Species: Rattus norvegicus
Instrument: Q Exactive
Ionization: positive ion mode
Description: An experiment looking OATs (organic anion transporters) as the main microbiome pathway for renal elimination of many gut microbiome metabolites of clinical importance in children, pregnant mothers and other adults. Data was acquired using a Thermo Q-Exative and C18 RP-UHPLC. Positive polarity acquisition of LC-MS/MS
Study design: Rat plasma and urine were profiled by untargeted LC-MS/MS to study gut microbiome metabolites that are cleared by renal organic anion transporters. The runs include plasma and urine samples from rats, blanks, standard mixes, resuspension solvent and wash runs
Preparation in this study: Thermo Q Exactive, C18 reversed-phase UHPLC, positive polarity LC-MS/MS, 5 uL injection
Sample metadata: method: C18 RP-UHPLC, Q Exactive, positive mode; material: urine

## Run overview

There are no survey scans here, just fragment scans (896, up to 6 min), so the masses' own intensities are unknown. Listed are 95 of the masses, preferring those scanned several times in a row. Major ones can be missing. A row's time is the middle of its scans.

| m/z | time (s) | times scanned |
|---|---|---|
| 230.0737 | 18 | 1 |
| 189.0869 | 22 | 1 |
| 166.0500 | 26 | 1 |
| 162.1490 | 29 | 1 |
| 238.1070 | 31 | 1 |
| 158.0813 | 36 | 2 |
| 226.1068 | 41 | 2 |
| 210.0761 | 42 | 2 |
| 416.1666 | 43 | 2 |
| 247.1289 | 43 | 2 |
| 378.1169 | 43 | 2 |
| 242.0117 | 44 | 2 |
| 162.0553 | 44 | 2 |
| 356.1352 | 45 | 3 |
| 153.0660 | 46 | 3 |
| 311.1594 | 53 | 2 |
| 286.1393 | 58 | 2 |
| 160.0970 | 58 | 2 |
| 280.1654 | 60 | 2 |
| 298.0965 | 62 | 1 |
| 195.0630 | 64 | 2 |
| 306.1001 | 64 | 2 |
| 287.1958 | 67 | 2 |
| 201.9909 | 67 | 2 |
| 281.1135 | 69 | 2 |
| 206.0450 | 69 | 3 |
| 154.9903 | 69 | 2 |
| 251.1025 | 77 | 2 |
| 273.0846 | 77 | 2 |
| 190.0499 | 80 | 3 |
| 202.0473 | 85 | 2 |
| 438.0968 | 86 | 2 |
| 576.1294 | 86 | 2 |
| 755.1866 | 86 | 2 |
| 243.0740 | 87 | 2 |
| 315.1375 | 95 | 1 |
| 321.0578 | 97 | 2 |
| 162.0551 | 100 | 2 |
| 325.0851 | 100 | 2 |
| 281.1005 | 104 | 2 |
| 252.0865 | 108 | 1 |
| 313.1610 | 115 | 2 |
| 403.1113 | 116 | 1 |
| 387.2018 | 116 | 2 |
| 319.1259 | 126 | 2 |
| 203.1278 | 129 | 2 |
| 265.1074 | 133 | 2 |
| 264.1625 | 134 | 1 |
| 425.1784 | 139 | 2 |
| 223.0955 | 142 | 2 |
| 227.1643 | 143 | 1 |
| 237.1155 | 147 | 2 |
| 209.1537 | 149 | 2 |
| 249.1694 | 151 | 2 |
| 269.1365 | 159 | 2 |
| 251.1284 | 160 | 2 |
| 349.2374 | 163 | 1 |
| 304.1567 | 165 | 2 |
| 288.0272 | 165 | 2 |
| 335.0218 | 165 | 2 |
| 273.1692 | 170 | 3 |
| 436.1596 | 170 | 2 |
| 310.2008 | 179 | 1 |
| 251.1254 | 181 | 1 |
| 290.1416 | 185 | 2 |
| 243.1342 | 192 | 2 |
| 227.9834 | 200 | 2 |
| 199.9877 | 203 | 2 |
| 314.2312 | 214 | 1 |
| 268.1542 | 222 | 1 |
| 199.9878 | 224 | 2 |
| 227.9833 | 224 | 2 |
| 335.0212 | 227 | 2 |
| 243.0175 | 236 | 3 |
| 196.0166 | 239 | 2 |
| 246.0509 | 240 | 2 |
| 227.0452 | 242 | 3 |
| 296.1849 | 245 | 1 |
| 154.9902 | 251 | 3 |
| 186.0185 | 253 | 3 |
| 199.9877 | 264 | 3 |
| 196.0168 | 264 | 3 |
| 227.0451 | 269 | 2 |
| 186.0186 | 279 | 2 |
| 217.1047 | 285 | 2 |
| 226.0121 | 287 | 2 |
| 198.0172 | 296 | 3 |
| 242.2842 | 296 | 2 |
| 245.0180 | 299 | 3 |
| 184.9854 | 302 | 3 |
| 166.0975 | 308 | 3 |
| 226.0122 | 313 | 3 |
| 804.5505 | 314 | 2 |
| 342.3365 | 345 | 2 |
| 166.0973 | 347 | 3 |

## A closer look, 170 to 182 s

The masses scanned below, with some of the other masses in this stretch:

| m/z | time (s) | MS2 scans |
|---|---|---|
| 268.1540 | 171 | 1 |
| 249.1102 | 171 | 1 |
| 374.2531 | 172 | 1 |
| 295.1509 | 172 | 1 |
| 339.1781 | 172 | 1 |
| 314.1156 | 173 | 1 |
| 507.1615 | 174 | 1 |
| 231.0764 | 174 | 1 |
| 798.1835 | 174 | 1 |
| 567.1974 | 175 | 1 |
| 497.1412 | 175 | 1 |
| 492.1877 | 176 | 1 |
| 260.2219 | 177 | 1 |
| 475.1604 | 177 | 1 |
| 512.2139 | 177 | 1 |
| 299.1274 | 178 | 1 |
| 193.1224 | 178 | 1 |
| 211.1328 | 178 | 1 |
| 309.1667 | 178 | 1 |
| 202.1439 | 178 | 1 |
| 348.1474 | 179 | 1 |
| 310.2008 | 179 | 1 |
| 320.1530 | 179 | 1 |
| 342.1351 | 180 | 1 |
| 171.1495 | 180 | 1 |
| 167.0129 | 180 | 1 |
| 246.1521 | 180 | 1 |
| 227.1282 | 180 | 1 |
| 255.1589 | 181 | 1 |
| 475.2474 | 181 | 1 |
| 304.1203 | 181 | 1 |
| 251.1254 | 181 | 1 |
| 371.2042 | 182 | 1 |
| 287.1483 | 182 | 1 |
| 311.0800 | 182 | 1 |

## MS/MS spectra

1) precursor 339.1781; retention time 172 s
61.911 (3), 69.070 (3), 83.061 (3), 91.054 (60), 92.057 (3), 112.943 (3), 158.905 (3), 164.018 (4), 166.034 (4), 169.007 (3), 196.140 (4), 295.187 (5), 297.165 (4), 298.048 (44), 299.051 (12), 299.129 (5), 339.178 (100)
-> Ion formula probably C16H28NaO6+. Another ion of the same compound would help confirm this. Confidence 0.61.
Annotated peaks:
- 339.178 C16H28NaO6+ (precursor)
- 295.187 C15H28NaO4+ (CO2 lost)
- 91.054 C7H7+
- 69.070 C5H9+

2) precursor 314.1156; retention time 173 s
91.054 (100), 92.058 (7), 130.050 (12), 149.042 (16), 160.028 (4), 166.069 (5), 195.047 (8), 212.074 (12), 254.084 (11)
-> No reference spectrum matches. No confident formula. Small ions: 130.050 C5H8NO3+, 91.054 C7H7+. Possible markers: 91.054 (benzyl or tropylium).

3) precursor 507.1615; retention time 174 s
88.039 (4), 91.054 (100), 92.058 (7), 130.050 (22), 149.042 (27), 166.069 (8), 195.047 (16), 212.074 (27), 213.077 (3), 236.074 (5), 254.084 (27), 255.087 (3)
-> Ion formula probably C24H31N2O6S2+. Confidence 0.86.
Annotated peaks:
- 254.084 C12H16NO3S+
- 236.074 C12H14NO2S+
- 212.074 C10H14NO2S+
- 195.047 C10H11O2S+
- 166.069 C9H12NS+
- 149.042 C9H9S+
- 130.050 C5H8NO3+
- 91.054 C7H7+
- 88.039 C3H6NO2+

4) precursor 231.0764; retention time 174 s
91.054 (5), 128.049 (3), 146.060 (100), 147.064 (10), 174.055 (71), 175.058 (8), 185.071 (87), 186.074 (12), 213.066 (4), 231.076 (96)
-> C12H11N2O3+; most likely C12H10N2O3 as [M+H]+. No structure assigned. Confidence 0.99. Class: Carboxylic acids and derivatives.
Candidates for C12H10N2O3 [M+H]+, with the chance of each:
- 2-(quinoline-2-carbonylamino)acetic acid, O=C(O)CNC(=O)c1ccc2ccccc2n1 (0.45)
- 2-(isoquinoline-1-carbonylamino)acetic acid, O=C(O)CNC(=O)c1nccc2ccccc12 (in silico) (0.08)
- other (0.47)
Annotated peaks:
- 231.076 C12H11N2O3+ (precursor)
- 213.066 C12H9N2O2+ (H2O lost)
- 185.071 C11H9N2O+ (CH2O2 lost)
- 174.055 C10H8NO2+ (C2H3NO lost)
- 146.060 C9H8NO+ (C3H3NO2 lost)
- 91.054 C7H7+

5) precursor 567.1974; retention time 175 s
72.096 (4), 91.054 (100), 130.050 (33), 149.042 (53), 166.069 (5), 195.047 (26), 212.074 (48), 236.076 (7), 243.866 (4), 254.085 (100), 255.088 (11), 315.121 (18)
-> Ion formula probably C27H33F2N2O7S+. Confidence 0.53.
Candidates for C27H32F2N2O7S [M+H]+, with the chance of each:
- COc1ccc(OC)c(C(F)(F)C(=O)NC(C(=O)NC(CC(=O)O)C(=O)CSCc2ccccc2)C(C)C)c1 (0.35)
- other (0.65)
Annotated peaks:
- 130.050 C5H8NO3+
- 91.054 C7H7+

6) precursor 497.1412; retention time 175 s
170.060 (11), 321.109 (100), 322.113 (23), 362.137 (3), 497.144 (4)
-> C24H26NaO10+; most likely C24H26O10 as [M+Na]+. No structure assigned. Confidence 0.91. Class: Lignan glycosides. Another ion of the same compound would help confirm this.
Annotated peaks:
- 497.144 C24H26NaO10+ (precursor)
- 321.109 C18H18NaO4+

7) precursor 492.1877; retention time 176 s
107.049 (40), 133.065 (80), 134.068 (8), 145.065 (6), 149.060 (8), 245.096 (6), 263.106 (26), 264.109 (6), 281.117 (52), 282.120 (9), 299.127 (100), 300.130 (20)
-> Elutes with scan 6, and together they fit one molecule, C24H26O10, as [M+Na]+ there and [M+NH4]+ here. Tentatively Enterolactone 3''-glucuronide, O=C1OCC(Cc2cccc(OC3OC(C(=O)O)C(O)C(O)C3O)c2)C1Cc1cccc(O)c1 or a related isomer (C24H26O10, [M+NH4]+). Confidence 0.52. Class: Lignan glycosides.
Candidates for C24H26O10 [M+NH4]+, with the chance of each:
- Enterolactone 3''-glucuronide, O=C1OCC(Cc2cccc(OC3OC(C(=O)O)C(O)C(O)C3O)c2)C1Cc1cccc(O)c1 (0.26)
- Enterolactone 3'-glucuronide, O=C1OCC(Cc2cccc(O)c2)C1Cc1cccc(OC2OC(C(=O)O)C(O)C(O)C2O)c1 (0.24)
- other (0.50)
Annotated peaks:
- 299.127 C18H19O4+
- 281.117 C18H17O3+
- 263.106 C18H15O2+
- 245.096 C18H13O+
- 149.060 C9H9O2+
- 145.065 C10H9O+
- 133.065 C9H9O+
- 107.049 C7H7O+

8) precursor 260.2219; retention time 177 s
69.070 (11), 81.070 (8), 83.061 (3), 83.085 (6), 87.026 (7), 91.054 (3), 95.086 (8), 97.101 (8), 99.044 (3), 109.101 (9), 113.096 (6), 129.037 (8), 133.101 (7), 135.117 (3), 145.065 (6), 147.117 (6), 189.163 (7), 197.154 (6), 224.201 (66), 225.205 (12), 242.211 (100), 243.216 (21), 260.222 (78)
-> C14H30NO3+; most likely C14H29NO3 as [M+H]+. No structure assigned. Confidence 0.96.
Annotated peaks:
- 260.222 C14H30NO3+ (precursor)
- 242.211 C14H28NO2+ (H2O lost)
- 224.201 C14H26NO+ (2 H2O lost)
- 197.154 C12H21O2+
- 189.163 C14H21+
- 147.117 C11H15+
- 133.101 C10H13+
- 113.096 C7H13O+
- 109.101 C8H13+
- 97.101 C7H13+
- 95.086 C7H11+
- 83.085 C6H11+
- 81.070 C6H9+
- 69.070 C5H9+

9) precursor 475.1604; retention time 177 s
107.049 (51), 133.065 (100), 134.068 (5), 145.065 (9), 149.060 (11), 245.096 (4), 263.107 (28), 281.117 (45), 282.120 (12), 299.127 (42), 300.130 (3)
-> Elutes with scan 7, and the two masses fit one molecule, C24H26O10, as [M+NH4]+ there and [M+H]+ here. That would make the ion C24H27O10+.
Candidates for C24H26O10 [M+H]+, with the chance of each:
- Enterolactone 3''-glucuronide, O=C1OCC(Cc2cccc(OC3OC(C(=O)O)C(O)C(O)C3O)c2)C1Cc1cccc(O)c1 (0.36)
- Enterolactone 3'-glucuronide, O=C1OCC(Cc2cccc(O)c2)C1Cc1cccc(OC2OC(C(=O)O)C(O)C(O)C2O)c1 (0.32)
- other (0.32)
Annotated peaks:
- 299.127 C18H19O4+
- 281.117 C18H17O3+
- 263.107 C18H15O2+
- 149.060 C9H9O2+
- 145.065 C10H9O+
- 133.065 C9H9O+
- 107.049 C7H7O+

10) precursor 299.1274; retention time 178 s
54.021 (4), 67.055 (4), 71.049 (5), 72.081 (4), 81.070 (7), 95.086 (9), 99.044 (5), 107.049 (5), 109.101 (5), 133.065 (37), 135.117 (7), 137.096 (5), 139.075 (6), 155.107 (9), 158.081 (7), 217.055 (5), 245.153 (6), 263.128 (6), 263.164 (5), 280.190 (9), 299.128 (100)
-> C18H19O4+; most likely C18H18O4 as [M+H]+. No structure assigned. Confidence 0.79.
Candidates for C18H18O4 [M+H]+, with the chance of each:
- Enterolactone, O=C1OCC(Cc2cccc(O)c2)C1Cc1cccc(O)c1 (0.36)
- 3,4-bis[(4-hydroxyphenyl)methyl]oxolan-2-one, O=C1OCC(Cc2ccc(O)cc2)C1Cc1ccc(O)cc1 (0.03)
- other (0.61)
Annotated peaks:
- 299.128 C18H19O4+ (precursor)
- 139.075 C8H11O2+
- 137.096 C9H13O+
- 135.117 C10H15+
- 133.065 C9H9O+
- 109.101 C8H13+
- 107.049 C7H7O+
- 99.044 C5H7O2+
- 95.086 C7H11+
- 81.070 C6H9+
- 71.049 C4H7O+
- 67.055 C5H7+

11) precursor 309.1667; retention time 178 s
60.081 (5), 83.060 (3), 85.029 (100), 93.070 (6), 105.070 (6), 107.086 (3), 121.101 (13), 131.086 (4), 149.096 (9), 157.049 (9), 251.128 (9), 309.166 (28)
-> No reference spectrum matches. Tentative formulas, best first: C12H25N2O7+ 0.11. Small ions: 121.101 C9H13+, 105.070 C8H9+, 93.070 C7H9+, 85.029 C4H5O2+, 60.081 C3H10N+. Possible markers: 85.029 (the acylcarnitine marker).

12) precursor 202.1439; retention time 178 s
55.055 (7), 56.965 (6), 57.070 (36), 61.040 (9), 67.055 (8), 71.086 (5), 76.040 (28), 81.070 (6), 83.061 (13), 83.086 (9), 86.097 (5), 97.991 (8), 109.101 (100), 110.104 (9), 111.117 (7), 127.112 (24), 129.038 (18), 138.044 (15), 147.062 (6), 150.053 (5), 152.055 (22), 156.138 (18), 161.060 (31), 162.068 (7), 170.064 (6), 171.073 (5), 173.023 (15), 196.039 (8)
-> C10H20NO3+; most likely C10H19NO3 as [M+H]+. No structure assigned. Confidence 0.97. Class: Carboxylic acids and derivatives.
Annotated peaks:
- 156.138 C9H18NO+ (CH2O2 lost)
- 127.112 C8H15O+ (C2H5NO2 lost)
- 111.117 C8H15+ (C2H5NO3 lost)
- 109.101 C8H13+ (C2H7NO3 lost)
- 86.097 C5H12N+
- 83.086 C6H11+
- 81.070 C6H9+
- 76.040 C2H6NO2+
- 71.086 C5H11+
- 67.055 C5H7+
- 57.070 C4H9+
- 55.055 C4H7+

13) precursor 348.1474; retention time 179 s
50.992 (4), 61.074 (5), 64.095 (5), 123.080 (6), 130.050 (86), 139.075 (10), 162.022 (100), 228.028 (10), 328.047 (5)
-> C15H26NO6S+; most likely C15H25NO6S as [M+H]+. No structure assigned. This scan alone may not settle the call. Confidence 0.78.
Annotated peaks:
- 162.022 C5H8NO3S+
- 139.075 C8H11O2+
- 130.050 C5H8NO3+
- 123.080 C8H11O+

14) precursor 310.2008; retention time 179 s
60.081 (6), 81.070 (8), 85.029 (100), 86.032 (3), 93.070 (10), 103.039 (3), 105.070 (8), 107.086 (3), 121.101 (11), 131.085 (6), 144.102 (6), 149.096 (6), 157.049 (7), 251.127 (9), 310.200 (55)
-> acylcarnitine; CAR 10:3; C17H27NO4; [M+H]+.
Annotated peaks:
- 310.200 C17H28NO4+ (precursor)
- 251.127 C14H19O4+ (C3H9N lost)
- 157.049 C7H9O4+
- 149.096 C10H13O+
- 144.102 C7H14NO2+
- 131.085 C10H11+
- 121.101 C9H13+
- 105.070 C8H9+
- 93.070 C7H9+
- 85.029 C4H5O2+
- 81.070 C6H9+
- 60.081 C3H10N+

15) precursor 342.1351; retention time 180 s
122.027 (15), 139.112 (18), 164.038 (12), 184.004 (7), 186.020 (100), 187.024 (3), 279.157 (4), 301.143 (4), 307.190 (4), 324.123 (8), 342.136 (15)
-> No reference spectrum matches. Tentative formulas, best first: C14H25NNaO5S+ 0.32. Small ions: 139.112 C9H15O+.

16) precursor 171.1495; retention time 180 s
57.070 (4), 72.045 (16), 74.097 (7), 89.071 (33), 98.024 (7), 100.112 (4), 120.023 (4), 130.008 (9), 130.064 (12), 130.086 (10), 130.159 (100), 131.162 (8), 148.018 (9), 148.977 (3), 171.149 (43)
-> Ion formula probably C9H19N2O+. The call may need more than this one scan. Much of the strong signal is not assigned to this ion.

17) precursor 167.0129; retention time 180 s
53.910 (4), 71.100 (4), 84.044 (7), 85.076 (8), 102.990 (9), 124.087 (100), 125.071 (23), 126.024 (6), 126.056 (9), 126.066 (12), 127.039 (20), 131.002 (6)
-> Likely iron adduct ion: FeC5H12ONa+. This scan alone may not settle the call. Confidence 0.90.

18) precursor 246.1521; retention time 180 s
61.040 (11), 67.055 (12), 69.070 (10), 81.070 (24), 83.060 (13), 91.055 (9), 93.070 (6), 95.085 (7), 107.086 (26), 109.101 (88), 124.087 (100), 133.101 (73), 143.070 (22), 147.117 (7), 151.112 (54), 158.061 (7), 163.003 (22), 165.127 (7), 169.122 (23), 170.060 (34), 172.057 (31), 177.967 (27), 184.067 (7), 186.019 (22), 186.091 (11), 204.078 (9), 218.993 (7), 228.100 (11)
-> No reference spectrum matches. No confident formula. Small ions: 169.122 C10H17O2+, 109.101 C8H13+, 95.085 C7H11+, 81.070 C6H9+, 69.070 C5H9+, 67.055 C5H7+.

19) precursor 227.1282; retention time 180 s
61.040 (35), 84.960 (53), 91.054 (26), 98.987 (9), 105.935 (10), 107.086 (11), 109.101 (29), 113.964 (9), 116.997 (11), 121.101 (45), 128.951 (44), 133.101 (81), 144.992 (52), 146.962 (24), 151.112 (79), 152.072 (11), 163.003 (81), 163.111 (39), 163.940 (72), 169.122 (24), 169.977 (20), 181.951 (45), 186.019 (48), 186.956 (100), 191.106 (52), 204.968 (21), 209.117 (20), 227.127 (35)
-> Ion formula probably C12H19O4+. Much of the strong signal is not assigned to this ion.

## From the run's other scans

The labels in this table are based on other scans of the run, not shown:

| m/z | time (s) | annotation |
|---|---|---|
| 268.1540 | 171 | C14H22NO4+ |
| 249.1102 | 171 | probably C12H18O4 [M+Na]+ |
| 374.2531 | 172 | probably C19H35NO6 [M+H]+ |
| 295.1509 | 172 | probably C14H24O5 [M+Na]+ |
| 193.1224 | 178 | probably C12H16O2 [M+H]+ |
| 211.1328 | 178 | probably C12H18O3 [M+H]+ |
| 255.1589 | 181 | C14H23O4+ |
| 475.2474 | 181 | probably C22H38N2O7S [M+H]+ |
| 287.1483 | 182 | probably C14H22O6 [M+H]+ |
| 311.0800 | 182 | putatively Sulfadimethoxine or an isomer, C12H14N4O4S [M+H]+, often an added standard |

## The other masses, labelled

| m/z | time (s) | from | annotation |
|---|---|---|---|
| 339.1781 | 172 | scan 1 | tentatively C16H28NaO6+ |
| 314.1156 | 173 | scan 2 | unlabelled |
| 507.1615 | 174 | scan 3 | tentatively C24H31N2O6S2+ |
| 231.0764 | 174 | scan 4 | probably C12H10N2O3 [M+H]+ |
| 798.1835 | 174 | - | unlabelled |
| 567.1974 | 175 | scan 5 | tentatively C27H33F2N2O7S+ |
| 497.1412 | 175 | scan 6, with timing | probably [M+Na]+ of the molecule that gives 492.1877 (tentatively Enterolactone 3''-glucuronide or an isomer) |
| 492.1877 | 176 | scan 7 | tentatively Enterolactone 3''-glucuronide or an isomer, C24H26O10 [M+NH4]+ |
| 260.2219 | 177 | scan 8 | probably C14H29NO3 [M+H]+ |
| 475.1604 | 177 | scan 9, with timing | probably [M+H]+ of the molecule that gives 492.1877 (tentatively Enterolactone 3''-glucuronide or an isomer) |
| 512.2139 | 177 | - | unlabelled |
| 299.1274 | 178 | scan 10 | probably C18H18O4 [M+H]+ |
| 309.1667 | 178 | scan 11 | unlabelled |
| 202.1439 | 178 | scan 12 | probably C10H19NO3 [M+H]+ |
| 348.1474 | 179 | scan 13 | probably C15H25NO6S [M+H]+ |
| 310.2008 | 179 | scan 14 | CAR 10:3, C17H27NO4 [M+H]+ |
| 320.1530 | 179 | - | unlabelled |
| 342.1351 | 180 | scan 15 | unlabelled |
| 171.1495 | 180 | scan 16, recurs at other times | tentatively C9H19N2O+ (the spectrum may be mixed) (perhaps background, or a peak's tail) |
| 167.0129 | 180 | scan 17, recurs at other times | probably an iron adduct ion (perhaps background, or a peak's tail) |
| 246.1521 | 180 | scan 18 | unlabelled |
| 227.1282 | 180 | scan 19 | tentatively C12H19O4+ (the spectrum may be mixed) |
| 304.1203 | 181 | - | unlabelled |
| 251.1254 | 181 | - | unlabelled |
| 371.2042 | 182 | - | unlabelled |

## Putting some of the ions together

- At 176 s, 3 masses probably come from one molecule, tentatively Enterolactone 3''-glucuronide or an isomer (C24H26O10): 492.1877 [M+NH4]+, 475.1604 [M+H]+ and 497.1412 [M+Na]+.